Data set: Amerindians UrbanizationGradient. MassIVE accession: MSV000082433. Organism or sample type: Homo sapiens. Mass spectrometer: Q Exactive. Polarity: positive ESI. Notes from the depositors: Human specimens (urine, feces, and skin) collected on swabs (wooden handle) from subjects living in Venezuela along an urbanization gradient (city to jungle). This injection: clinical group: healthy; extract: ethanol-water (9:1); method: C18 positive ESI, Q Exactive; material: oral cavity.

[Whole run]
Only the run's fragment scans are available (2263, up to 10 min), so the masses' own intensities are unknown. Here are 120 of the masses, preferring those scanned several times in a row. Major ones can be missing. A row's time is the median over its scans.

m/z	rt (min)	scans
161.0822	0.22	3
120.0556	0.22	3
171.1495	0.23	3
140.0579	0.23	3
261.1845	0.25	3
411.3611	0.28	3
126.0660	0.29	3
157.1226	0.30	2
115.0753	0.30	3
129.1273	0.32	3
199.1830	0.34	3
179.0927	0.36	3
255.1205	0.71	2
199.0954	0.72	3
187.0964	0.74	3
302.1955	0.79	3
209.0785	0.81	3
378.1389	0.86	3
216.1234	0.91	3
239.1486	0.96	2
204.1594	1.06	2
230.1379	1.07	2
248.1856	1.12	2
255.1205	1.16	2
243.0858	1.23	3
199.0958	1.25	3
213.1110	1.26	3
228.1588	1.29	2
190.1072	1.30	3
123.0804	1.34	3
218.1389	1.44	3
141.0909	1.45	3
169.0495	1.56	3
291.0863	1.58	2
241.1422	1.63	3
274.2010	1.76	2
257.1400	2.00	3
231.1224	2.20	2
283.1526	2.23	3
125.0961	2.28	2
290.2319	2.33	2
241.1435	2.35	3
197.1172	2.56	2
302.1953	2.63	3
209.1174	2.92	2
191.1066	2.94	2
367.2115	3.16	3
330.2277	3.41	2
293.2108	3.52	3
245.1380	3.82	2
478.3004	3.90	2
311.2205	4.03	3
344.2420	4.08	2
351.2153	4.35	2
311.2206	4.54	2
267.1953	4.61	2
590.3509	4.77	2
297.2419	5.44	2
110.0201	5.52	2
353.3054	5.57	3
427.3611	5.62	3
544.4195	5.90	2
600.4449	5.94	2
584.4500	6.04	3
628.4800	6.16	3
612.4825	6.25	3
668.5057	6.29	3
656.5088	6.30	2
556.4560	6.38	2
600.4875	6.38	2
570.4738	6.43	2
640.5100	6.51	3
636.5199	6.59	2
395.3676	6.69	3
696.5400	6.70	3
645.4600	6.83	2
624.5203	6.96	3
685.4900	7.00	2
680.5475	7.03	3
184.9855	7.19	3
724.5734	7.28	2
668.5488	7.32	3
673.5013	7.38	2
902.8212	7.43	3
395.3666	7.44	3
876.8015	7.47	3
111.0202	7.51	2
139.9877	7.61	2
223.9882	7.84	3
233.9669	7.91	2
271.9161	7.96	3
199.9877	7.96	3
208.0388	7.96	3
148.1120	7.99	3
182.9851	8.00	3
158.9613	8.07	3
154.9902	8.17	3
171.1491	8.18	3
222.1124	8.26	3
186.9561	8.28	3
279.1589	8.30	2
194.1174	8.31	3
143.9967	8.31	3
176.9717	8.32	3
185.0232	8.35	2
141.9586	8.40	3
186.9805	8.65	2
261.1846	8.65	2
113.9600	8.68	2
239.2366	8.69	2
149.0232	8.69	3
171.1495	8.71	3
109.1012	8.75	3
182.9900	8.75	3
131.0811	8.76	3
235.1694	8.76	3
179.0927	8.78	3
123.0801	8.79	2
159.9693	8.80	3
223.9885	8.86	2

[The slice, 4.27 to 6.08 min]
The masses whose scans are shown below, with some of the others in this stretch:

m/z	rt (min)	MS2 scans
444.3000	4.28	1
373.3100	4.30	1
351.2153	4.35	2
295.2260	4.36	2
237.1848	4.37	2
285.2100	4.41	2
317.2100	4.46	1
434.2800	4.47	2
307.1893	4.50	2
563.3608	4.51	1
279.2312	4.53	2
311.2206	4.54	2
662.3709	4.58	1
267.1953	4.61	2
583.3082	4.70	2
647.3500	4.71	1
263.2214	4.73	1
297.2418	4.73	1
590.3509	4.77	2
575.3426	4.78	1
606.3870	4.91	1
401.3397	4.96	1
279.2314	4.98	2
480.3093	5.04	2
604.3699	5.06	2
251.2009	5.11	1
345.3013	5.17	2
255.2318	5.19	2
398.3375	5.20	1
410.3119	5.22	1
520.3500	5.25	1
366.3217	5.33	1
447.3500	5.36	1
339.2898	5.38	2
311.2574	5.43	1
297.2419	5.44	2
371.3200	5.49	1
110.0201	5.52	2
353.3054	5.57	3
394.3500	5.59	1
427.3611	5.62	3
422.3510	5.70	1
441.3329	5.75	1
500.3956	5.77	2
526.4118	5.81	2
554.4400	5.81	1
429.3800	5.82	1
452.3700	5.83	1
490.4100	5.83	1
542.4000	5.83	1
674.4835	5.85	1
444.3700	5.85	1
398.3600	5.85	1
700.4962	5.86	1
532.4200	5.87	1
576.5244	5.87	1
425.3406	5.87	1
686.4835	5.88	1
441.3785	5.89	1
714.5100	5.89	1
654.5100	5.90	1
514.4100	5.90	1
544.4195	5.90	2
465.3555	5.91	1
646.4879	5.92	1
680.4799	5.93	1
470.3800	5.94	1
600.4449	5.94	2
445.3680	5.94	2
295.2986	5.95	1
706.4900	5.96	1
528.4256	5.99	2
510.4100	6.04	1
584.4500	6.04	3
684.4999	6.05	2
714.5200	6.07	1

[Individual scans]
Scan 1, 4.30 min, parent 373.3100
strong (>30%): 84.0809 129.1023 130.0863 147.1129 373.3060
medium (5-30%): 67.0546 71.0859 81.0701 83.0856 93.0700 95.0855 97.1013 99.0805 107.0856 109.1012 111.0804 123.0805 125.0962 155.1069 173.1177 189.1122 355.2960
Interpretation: Low-mass fragments fit 147.1129 C6H15N2O2+, 109.1012 C8H13+, 107.0856 C8H11+, 97.1013 C7H13+, 95.0855 C7H11+, 93.0700 C7H9+, 84.0809 C5H10N+, 83.0856 C6H11+, 81.0701 C6H9+, 71.0859 C5H11+, 67.0546 C5H7+. Possible markers: 84.0809 (lysine or pipecolate immonium).

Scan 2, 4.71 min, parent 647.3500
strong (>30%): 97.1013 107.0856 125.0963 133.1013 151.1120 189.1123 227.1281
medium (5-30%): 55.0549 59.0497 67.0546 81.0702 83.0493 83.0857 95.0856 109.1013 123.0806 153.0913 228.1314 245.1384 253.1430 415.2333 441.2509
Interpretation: Low-mass fragments fit 109.1013 C8H13+, 107.0856 C8H11+, 97.1013 C7H13+, 95.0856 C7H11+, 83.0857 C6H11+, 81.0702 C6H9+, 67.0546 C5H7+, 59.0497 C3H7O+, 55.0549 C4H7+.

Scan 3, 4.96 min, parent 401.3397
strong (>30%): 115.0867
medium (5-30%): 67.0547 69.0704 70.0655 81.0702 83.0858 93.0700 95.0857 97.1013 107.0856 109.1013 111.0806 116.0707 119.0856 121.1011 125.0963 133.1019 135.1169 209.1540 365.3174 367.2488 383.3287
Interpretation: Neutral losses: H2O to 383.3287. Formula candidates: C22H45N2O4+, score 0.64. Top candidate: [M+H]+ of C22H44N2O4. Assuming C22H45N2O4+: assigned ions: 383.3287 C22H43N2O3+, 365.3174 C22H41N2O2+, 209.1540 C13H21O2+, 135.1169 C10H15+, 119.0856 C9H11+, 116.0707 C5H10NO2+, 115.0867 C5H11N2O+, 111.0806 C7H11O+, 109.1013 C8H13+, 107.0856 C8H11+, 97.1013 C7H13+, 95.0857 C7H11+, 93.0700 C7H9+, 83.0858 C6H11+, 81.0702 C6H9+, 70.0655 C4H8N+, 69.0704 C5H9+, 67.0547 C5H7+.

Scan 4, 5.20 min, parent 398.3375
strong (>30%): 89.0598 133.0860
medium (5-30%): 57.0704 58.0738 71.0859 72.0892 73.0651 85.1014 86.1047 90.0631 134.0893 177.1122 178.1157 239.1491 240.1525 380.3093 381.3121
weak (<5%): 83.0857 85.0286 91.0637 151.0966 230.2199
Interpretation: Low-mass fragments fit 89.0598 C4H9O2+, 85.1014 C6H13+, 73.0651 C4H9O+, 71.0859 C5H11+, 57.0704 C4H9+. Possible markers: 89.0598 (polyethylene glycol unit).

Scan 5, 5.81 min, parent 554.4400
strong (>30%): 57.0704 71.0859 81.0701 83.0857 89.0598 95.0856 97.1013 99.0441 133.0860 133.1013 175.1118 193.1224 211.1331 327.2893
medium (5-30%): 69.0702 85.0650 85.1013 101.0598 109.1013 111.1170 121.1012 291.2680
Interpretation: C32H60NO6+; most likely C32H56O6 as [M+NH4]+. No structure assigned. A better scan would help confirm this.
Peak assignments:
327.2893 C20H39O3+
291.2680 C20H35O+
211.1331 C12H19O3+
193.1224 C12H17O2+
175.1118 C12H15O+
111.1170 C8H15+
109.1013 C8H13+
101.0598 C5H9O2+
99.0441 C5H7O2+
97.1013 C7H13+
95.0856 C7H11+
85.1013 C6H13+
85.0650 C5H9O+
83.0857 C6H11+
81.0701 C6H9+
71.0859 C5H11+
69.0702 C5H9+
57.0704 C4H9+

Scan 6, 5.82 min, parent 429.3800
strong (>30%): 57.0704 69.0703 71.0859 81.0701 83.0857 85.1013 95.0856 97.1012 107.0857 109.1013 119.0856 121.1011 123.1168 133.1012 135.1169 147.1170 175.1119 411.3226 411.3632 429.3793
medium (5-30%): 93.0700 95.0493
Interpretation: Low-mass fragments fit 147.1170 C11H15+, 135.1169 C10H15+, 123.1168 C9H15+, 119.0856 C9H11+, 109.1013 C8H13+, 107.0857 C8H11+, 97.1012 C7H13+, 95.0856 C7H11+, 93.0700 C7H9+, 85.1013 C6H13+, 83.0857 C6H11+, 81.0701 C6H9+, 71.0859 C5H11+, 69.0703 C5H9+, 57.0704 C4H9+.

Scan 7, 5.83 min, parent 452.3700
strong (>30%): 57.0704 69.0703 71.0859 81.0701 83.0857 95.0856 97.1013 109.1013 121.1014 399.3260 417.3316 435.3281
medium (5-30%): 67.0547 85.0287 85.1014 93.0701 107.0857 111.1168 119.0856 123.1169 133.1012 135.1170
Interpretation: Neutral losses: H2O + NH3 to 417.3316. Low-mass fragments fit 135.1170 C10H15+, 123.1169 C9H15+, 119.0856 C9H11+, 111.1168 C8H15+, 109.1013 C8H13+, 107.0857 C8H11+, 97.1013 C7H13+, 95.0856 C7H11+, 93.0701 C7H9+, 85.1014 C6H13+, 85.0287 C4H5O2+, 83.0857 C6H11+, 81.0701 C6H9+, 71.0859 C5H11+, 69.0703 C5H9+, 67.0547 C5H7+, 57.0704 C4H9+.

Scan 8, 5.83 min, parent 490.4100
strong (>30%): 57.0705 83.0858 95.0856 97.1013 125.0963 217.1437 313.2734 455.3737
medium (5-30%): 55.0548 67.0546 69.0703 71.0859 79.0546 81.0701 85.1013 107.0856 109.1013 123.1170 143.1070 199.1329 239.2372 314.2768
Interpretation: Ion formula probably C27H56NO6+.
Peak assignments:
455.3737 C27H51O5+
313.2734 C19H37O3+
239.2372 C16H31O+
217.1437 C11H21O4+
199.1329 C11H19O3+
143.1070 C8H15O2+
123.1170 C9H15+
109.1013 C8H13+
107.0856 C8H11+
97.1013 C7H13+
95.0856 C7H11+
85.1013 C6H13+
83.0858 C6H11+
81.0701 C6H9+
79.0546 C6H7+
71.0859 C5H11+
69.0703 C5H9+
67.0546 C5H7+
57.0705 C4H9+
55.0548 C4H7+

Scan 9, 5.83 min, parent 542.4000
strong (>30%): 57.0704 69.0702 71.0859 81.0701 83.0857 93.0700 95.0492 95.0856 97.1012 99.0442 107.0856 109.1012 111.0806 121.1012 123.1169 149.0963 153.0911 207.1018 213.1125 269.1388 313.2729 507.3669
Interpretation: Low-mass fragments fit 123.1169 C9H15+, 109.1012 C8H13+, 107.0856 C8H11+, 97.1012 C7H13+, 95.0856 C7H11+, 93.0700 C7H9+, 83.0857 C6H11+, 81.0701 C6H9+, 71.0859 C5H11+, 69.0702 C5H9+, 57.0704 C4H9+.

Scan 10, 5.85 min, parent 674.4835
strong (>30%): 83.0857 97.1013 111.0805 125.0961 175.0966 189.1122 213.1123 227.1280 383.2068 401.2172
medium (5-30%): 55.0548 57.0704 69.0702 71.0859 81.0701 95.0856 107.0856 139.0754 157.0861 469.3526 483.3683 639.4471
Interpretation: Ion formula probably C36H68NO10+.
Peak assignments:
639.4471 C36H63O9+
483.3683 C28H51O6+
469.3526 C27H49O6+
401.2172 C20H33O8+
227.1280 C12H19O4+
213.1123 C11H17O4+
189.1122 C9H17O4+
175.0966 C8H15O4+
157.0861 C8H13O3+
139.0754 C8H11O2+
111.0805 C7H11O+
107.0856 C8H11+
97.1013 C7H13+
95.0856 C7H11+
83.0857 C6H11+
81.0701 C6H9+
71.0859 C5H11+
69.0702 C5H9+
57.0704 C4H9+
55.0548 C4H7+

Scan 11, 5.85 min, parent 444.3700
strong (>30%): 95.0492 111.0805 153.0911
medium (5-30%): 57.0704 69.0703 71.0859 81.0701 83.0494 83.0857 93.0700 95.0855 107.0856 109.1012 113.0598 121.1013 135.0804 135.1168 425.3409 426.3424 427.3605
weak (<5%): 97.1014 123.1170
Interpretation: Ion formula probably C25H50NO5+.
Peak assignments:
153.0911 C9H13O2+
135.1168 C10H15+
123.1170 C9H15+
113.0598 C6H9O2+
111.0805 C7H11O+
109.1012 C8H13+
107.0856 C8H11+
97.1014 C7H13+
95.0855 C7H11+
95.0492 C6H7O+
93.0700 C7H9+
83.0857 C6H11+
83.0494 C5H7O+
81.0701 C6H9+
71.0859 C5H11+
69.0703 C5H9+
57.0704 C4H9+

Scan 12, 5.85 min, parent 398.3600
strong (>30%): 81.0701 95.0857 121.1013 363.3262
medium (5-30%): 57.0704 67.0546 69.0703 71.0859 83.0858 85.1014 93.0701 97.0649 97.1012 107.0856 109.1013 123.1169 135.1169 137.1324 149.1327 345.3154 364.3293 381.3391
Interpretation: Ion formula probably C24H48NO3+. A better scan would help confirm this.
Peak assignments:
381.3391 C24H45O3+
363.3262 C24H43O2+
345.3154 C24H41O+
149.1327 C11H17+
137.1324 C10H17+
135.1169 C10H15+
123.1169 C9H15+
109.1013 C8H13+
107.0856 C8H11+
97.1012 C7H13+
97.0649 C6H9O+
95.0857 C7H11+
93.0701 C7H9+
85.1014 C6H13+
83.0858 C6H11+
81.0701 C6H9+
71.0859 C5H11+
69.0703 C5H9+
67.0546 C5H7+
57.0704 C4H9+

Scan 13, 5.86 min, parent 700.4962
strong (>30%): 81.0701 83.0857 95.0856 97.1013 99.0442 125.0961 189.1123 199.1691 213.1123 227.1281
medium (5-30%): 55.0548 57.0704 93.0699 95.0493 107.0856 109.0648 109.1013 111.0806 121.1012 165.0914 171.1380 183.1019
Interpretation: Ion formula probably C38H70NO10+.
Peak assignments:
227.1281 C12H19O4+
213.1123 C11H17O4+
199.1691 C12H23O2+
189.1123 C9H17O4+
183.1019 C10H15O3+
171.1380 C10H19O2+
165.0914 C10H13O2+
111.0806 C7H11O+
109.1013 C8H13+
109.0648 C7H9O+
107.0856 C8H11+
99.0442 C5H7O2+
97.1013 C7H13+
95.0856 C7H11+
95.0493 C6H7O+
93.0699 C7H9+
83.0857 C6H11+
81.0701 C6H9+
57.0704 C4H9+
55.0548 C4H7+

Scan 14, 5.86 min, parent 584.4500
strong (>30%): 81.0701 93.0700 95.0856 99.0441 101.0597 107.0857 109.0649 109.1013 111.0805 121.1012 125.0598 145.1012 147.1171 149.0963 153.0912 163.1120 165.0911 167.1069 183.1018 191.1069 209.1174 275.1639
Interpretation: C33H62NO7+; most likely C33H58O7 as [M+NH4]+. No structure assigned.
Peak assignments:
275.1639 C17H23O3+
209.1174 C12H17O3+
191.1069 C12H15O2+
183.1018 C10H15O3+
167.1069 C10H15O2+
165.0911 C10H13O2+
163.1120 C11H15O+
153.0912 C9H13O2+
147.1171 C11H15+
145.1012 C11H13+
125.0598 C7H9O2+
111.0805 C7H11O+
109.1013 C8H13+
109.0649 C7H9O+
107.0857 C8H11+
101.0597 C5H9O2+
99.0441 C5H7O2+
95.0856 C7H11+
93.0700 C7H9+
81.0701 C6H9+

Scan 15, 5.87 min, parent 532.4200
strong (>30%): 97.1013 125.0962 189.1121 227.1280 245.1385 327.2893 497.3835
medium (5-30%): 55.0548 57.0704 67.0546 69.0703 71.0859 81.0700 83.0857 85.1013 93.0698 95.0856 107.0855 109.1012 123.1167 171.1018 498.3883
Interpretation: Ion formula probably C29H58NO7+.
Peak assignments:
497.3835 C29H53O6+
327.2893 C20H39O3+
245.1385 C12H21O5+
227.1280 C12H19O4+
189.1121 C9H17O4+
171.1018 C9H15O3+
123.1167 C9H15+
109.1012 C8H13+
107.0855 C8H11+
97.1013 C7H13+
95.0856 C7H11+
93.0698 C7H9+
85.1013 C6H13+
83.0857 C6H11+
81.0700 C6H9+
71.0859 C5H11+
69.0703 C5H9+
67.0546 C5H7+
57.0704 C4H9+
55.0548 C4H7+

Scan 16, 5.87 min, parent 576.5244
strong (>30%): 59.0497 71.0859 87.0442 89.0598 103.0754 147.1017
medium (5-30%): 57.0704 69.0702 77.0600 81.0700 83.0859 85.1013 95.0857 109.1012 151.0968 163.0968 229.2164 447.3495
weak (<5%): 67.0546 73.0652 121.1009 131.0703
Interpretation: Low-mass fragments fit 109.1012 C8H13+, 95.0857 C7H11+, 89.0598 C4H9O2+, 87.0442 C4H7O2+, 85.1013 C6H13+, 83.0859 C6H11+, 81.0700 C6H9+, 77.0600 C3H9O2+, 71.0859 C5H11+, 69.0702 C5H9+, 59.0497 C3H7O+, 57.0704 C4H9+. Possible markers: 89.0598 (polyethylene glycol unit).

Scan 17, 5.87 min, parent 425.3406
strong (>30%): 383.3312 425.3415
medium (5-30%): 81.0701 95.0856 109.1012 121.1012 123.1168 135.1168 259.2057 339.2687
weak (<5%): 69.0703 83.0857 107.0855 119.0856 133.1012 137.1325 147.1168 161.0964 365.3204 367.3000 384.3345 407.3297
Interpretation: Composition C29H45O2+; not identified further. Likely class: Steroids and steroid derivatives. A better scan would help confirm this.
Peak assignments:
425.3415 C29H45O2+ precursor
407.3297 C29H43O+
383.3312 C27H43O+
367.3000 C26H39O+
365.3204 C27H41+
339.2687 C24H35O+
259.2057 C18H27O+
161.0964 C11H13O+
147.1168 C11H15+
137.1325 C10H17+
135.1168 C10H15+
123.1168 C9H15+
119.0856 C9H11+
109.1012 C8H13+
107.0855 C8H11+
95.0856 C7H11+
83.0857 C6H11+
81.0701 C6H9+
69.0703 C5H9+

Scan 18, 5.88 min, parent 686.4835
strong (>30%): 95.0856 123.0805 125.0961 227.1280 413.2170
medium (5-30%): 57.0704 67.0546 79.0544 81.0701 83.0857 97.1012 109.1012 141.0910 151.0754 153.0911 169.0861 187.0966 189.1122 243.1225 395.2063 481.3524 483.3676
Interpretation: Ion formula probably C37H68NO10+.
Peak assignments:
483.3676 C28H51O6+
481.3524 C28H49O6+
413.2170 C21H33O8+
243.1225 C12H19O5+
227.1280 C12H19O4+
189.1122 C9H17O4+
187.0966 C9H15O4+
169.0861 C9H13O3+
153.0911 C9H13O2+
151.0754 C9H11O2+
141.0910 C8H13O2+
109.1012 C8H13+
97.1012 C7H13+
95.0856 C7H11+
83.0857 C6H11+
81.0701 C6H9+
79.0544 C6H7+
67.0546 C5H7+
57.0704 C4H9+

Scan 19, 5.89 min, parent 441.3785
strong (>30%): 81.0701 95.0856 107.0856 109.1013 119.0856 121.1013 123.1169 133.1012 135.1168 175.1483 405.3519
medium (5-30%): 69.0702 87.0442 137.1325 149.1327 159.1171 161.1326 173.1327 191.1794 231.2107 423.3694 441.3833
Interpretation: Neutral losses: H2O to 423.3694. Low-mass fragments fit 173.1327 C13H17+, 161.1326 C12H17+, 159.1171 C12H15+, 149.1327 C11H17+, 137.1325 C10H17+, 135.1168 C10H15+, 123.1169 C9H15+, 119.0856 C9H11+, 109.1013 C8H13+, 107.0856 C8H11+, 95.0856 C7H11+, 87.0442 C4H7O2+, 81.0701 C6H9+, 69.0702 C5H9+.

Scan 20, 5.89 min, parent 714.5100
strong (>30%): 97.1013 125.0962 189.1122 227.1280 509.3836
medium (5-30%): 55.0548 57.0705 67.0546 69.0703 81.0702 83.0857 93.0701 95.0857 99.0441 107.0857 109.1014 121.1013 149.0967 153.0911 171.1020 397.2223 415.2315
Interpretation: Ion formula probably C39H72NO10+.
Peak assignments:
509.3836 C30H53O6+
415.2315 C21H35O8+
397.2223 C21H33O7+
227.1280 C12H19O4+
189.1122 C9H17O4+
171.1020 C9H15O3+
153.0911 C9H13O2+
109.1014 C8H13+
107.0857 C8H11+
99.0441 C5H7O2+
97.1013 C7H13+
95.0857 C7H11+
93.0701 C7H9+
83.0857 C6H11+
81.0702 C6H9+
69.0703 C5H9+
67.0546 C5H7+
57.0705 C4H9+
55.0548 C4H7+

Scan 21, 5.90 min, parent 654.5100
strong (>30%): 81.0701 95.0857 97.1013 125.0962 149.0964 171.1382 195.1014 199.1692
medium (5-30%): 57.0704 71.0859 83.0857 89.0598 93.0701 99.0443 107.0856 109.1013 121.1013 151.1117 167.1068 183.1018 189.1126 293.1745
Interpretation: Formula candidates: C41H68NO5+, score 0.58. Top candidate: [M+NH4]+ of C41H64O5. Assuming C41H68NO5+: peaks explained: 293.1745 C17H25O4+, 199.1692 C12H23O2+, 195.1014 C11H15O3+, 189.1126 C9H17O4+, 183.1018 C10H15O3+, 171.1382 C10H19O2+, 167.1068 C10H15O2+, 151.1117 C10H15O+, 109.1013 C8H13+, 107.0856 C8H11+, 99.0443 C5H7O2+, 97.1013 C7H13+, 95.0857 C7H11+, 93.0701 C7H9+, 83.0857 C6H11+, 81.0701 C6H9+, 71.0859 C5H11+, 57.0704 C4H9+.

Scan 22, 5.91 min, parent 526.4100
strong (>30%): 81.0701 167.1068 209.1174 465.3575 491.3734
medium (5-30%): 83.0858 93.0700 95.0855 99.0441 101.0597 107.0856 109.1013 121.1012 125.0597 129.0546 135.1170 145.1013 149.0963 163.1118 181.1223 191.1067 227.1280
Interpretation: C30H56NO6+; most likely C30H52O6 as [M+NH4]+. No structure assigned.
Peak assignments:
491.3734 C30H51O5+
465.3575 C28H49O5+
227.1280 C12H19O4+
209.1174 C12H17O3+
191.1067 C12H15O2+
181.1223 C11H17O2+
167.1068 C10H15O2+
163.1118 C11H15O+
145.1013 C11H13+
135.1170 C10H15+
129.0546 C6H9O3+
125.0597 C7H9O2+
109.1013 C8H13+
107.0856 C8H11+
101.0597 C5H9O2+
99.0441 C5H7O2+
95.0855 C7H11+
93.0700 C7H9+
83.0858 C6H11+
81.0701 C6H9+

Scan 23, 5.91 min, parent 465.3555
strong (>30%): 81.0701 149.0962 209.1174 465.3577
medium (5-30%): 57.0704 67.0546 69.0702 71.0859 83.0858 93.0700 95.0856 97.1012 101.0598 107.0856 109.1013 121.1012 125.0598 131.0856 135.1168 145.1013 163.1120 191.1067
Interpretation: Ion formula probably C28H49O5+. Possibly formed in the source.
Peak assignments:
465.3577 C28H49O5+ precursor
209.1174 C12H17O3+
191.1067 C12H15O2+
163.1120 C11H15O+
145.1013 C11H13+
135.1168 C10H15+
131.0856 C10H11+
125.0598 C7H9O2+
109.1013 C8H13+
107.0856 C8H11+
101.0598 C5H9O2+
97.1012 C7H13+
95.0856 C7H11+
93.0700 C7H9+
83.0858 C6H11+
81.0701 C6H9+
71.0859 C5H11+
69.0702 C5H9+
67.0546 C5H7+
57.0704 C4H9+

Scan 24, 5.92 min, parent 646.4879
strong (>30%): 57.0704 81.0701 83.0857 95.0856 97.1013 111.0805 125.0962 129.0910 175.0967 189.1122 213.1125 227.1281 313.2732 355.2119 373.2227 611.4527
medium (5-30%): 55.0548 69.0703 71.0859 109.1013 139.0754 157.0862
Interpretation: Ion formula probably C35H68NO9+.
Peak assignments:
611.4527 C35H63O8+
373.2227 C19H33O7+
355.2119 C19H31O6+
313.2732 C19H37O3+
227.1281 C12H19O4+
213.1125 C11H17O4+
189.1122 C9H17O4+
175.0967 C8H15O4+
157.0862 C8H13O3+
139.0754 C8H11O2+
129.0910 C7H13O2+
111.0805 C7H11O+
109.1013 C8H13+
97.1013 C7H13+
95.0856 C7H11+
83.0857 C6H11+
81.0701 C6H9+
71.0859 C5H11+
69.0703 C5H9+
57.0704 C4H9+
55.0548 C4H7+

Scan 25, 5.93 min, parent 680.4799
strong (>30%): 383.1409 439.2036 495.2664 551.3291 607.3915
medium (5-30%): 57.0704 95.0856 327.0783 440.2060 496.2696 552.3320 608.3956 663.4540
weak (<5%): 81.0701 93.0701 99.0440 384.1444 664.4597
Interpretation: [M+NH4]+ of C42H63O4P, probably Tris(2,4-di-tert-butylphenyl)phosphate, CC(C)(C)c1ccc(OP(=O)(Oc2ccc(C(C)(C)C)cc2C(C)(C)C)Oc2ccc(C(C)(C)C)cc2C(C)(C)C)c(C(C)(C)C)c1. Likely class: Organic phosphoric acids and derivatives.
Peak assignments:
663.4540 C42H64O4P+
607.3915 C38H56O4P+
551.3291 C34H48O4P+
495.2664 C30H40O4P+
439.2036 C26H32O4P+
383.1409 C22H24O4P+
327.0783 C18H16O4P+
95.0856 C7H11+
81.0701 C6H9+
57.0704 C4H9+ (piece *C(C)(C)C)
Chance of each structure for C42H63O4P [M+NH4]+:
Tris(2,4-di-tert-butylphenyl)phosphate, CC(C)(C)c1ccc(OP(=O)(Oc2ccc(C(C)(C)C)cc2C(C)(C)C)Oc2ccc(C(C)(C)C)cc2C(C)(C)C)c(C(C)(C)C)c1, p=0.84
something else, p=0.16

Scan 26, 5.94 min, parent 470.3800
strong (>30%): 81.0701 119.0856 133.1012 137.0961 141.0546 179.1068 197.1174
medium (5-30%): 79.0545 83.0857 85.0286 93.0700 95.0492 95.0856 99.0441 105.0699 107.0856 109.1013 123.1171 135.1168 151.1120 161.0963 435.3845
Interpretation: Low-mass fragments fit 135.1168 C10H15+, 123.1171 C9H15+, 119.0856 C9H11+, 109.1013 C8H13+, 107.0856 C8H11+, 105.0699 C8H9+, 95.0856 C7H11+, 93.0700 C7H9+, 85.0286 C4H5O2+, 83.0857 C6H11+, 81.0701 C6H9+, 79.0545 C6H7+.

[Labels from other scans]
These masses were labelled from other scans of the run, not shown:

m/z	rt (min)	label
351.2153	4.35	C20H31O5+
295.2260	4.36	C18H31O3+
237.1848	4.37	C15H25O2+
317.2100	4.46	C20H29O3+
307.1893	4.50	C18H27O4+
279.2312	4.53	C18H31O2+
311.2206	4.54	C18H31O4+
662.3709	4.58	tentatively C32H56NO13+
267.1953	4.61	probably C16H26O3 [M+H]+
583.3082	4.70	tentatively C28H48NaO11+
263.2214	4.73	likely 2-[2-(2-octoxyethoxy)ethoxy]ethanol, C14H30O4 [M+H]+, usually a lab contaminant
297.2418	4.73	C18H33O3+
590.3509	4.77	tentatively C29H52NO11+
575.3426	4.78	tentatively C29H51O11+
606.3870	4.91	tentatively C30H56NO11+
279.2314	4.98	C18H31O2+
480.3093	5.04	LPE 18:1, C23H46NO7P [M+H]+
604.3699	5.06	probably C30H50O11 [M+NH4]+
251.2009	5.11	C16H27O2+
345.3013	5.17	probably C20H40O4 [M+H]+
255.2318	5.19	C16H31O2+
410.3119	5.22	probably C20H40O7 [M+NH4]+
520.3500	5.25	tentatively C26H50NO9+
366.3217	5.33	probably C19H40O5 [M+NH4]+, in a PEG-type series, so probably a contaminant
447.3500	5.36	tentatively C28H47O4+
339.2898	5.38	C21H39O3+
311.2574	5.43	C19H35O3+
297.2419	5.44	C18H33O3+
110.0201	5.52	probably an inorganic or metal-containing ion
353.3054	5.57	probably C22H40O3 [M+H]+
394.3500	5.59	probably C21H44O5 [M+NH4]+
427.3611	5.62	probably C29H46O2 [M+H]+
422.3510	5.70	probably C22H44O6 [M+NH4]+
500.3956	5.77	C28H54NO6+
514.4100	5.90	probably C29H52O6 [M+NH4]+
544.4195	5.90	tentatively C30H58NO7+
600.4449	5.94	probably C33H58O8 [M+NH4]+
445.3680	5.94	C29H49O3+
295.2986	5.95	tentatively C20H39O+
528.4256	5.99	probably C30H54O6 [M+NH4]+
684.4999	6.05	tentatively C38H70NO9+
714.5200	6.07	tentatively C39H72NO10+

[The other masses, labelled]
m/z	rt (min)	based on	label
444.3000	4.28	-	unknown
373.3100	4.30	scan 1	unknown
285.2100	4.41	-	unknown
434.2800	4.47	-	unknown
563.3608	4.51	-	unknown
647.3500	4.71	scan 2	unknown
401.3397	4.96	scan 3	unknown
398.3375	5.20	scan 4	unknown
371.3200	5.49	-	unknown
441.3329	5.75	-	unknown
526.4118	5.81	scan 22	probably C30H52O6 [M+NH4]+
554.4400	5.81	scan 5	probably C32H56O6 [M+NH4]+
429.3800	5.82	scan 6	unknown
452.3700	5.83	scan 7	unknown
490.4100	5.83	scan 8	tentatively C27H56NO6+
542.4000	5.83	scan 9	unknown
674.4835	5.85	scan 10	tentatively C36H68NO10+
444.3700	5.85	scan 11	tentatively C25H50NO5+
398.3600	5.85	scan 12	tentatively C24H48NO3+
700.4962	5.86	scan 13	tentatively C38H70NO10+
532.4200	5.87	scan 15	tentatively C29H58NO7+
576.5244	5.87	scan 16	unknown
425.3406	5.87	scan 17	probably C29H45O2+
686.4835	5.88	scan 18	tentatively C37H68NO10+
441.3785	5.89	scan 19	unknown
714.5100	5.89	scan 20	tentatively C39H72NO10+
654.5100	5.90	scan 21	unknown
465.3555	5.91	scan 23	tentatively C28H49O5+
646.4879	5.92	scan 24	tentatively C35H68NO9+
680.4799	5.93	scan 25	likely Tris(2,4-di-tert-butylphenyl)phosphate, C42H63O4P [M+NH4]+, usually a lab contaminant
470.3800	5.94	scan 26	unknown
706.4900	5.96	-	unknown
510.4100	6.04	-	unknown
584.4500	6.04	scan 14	probably C33H58O7 [M+NH4]+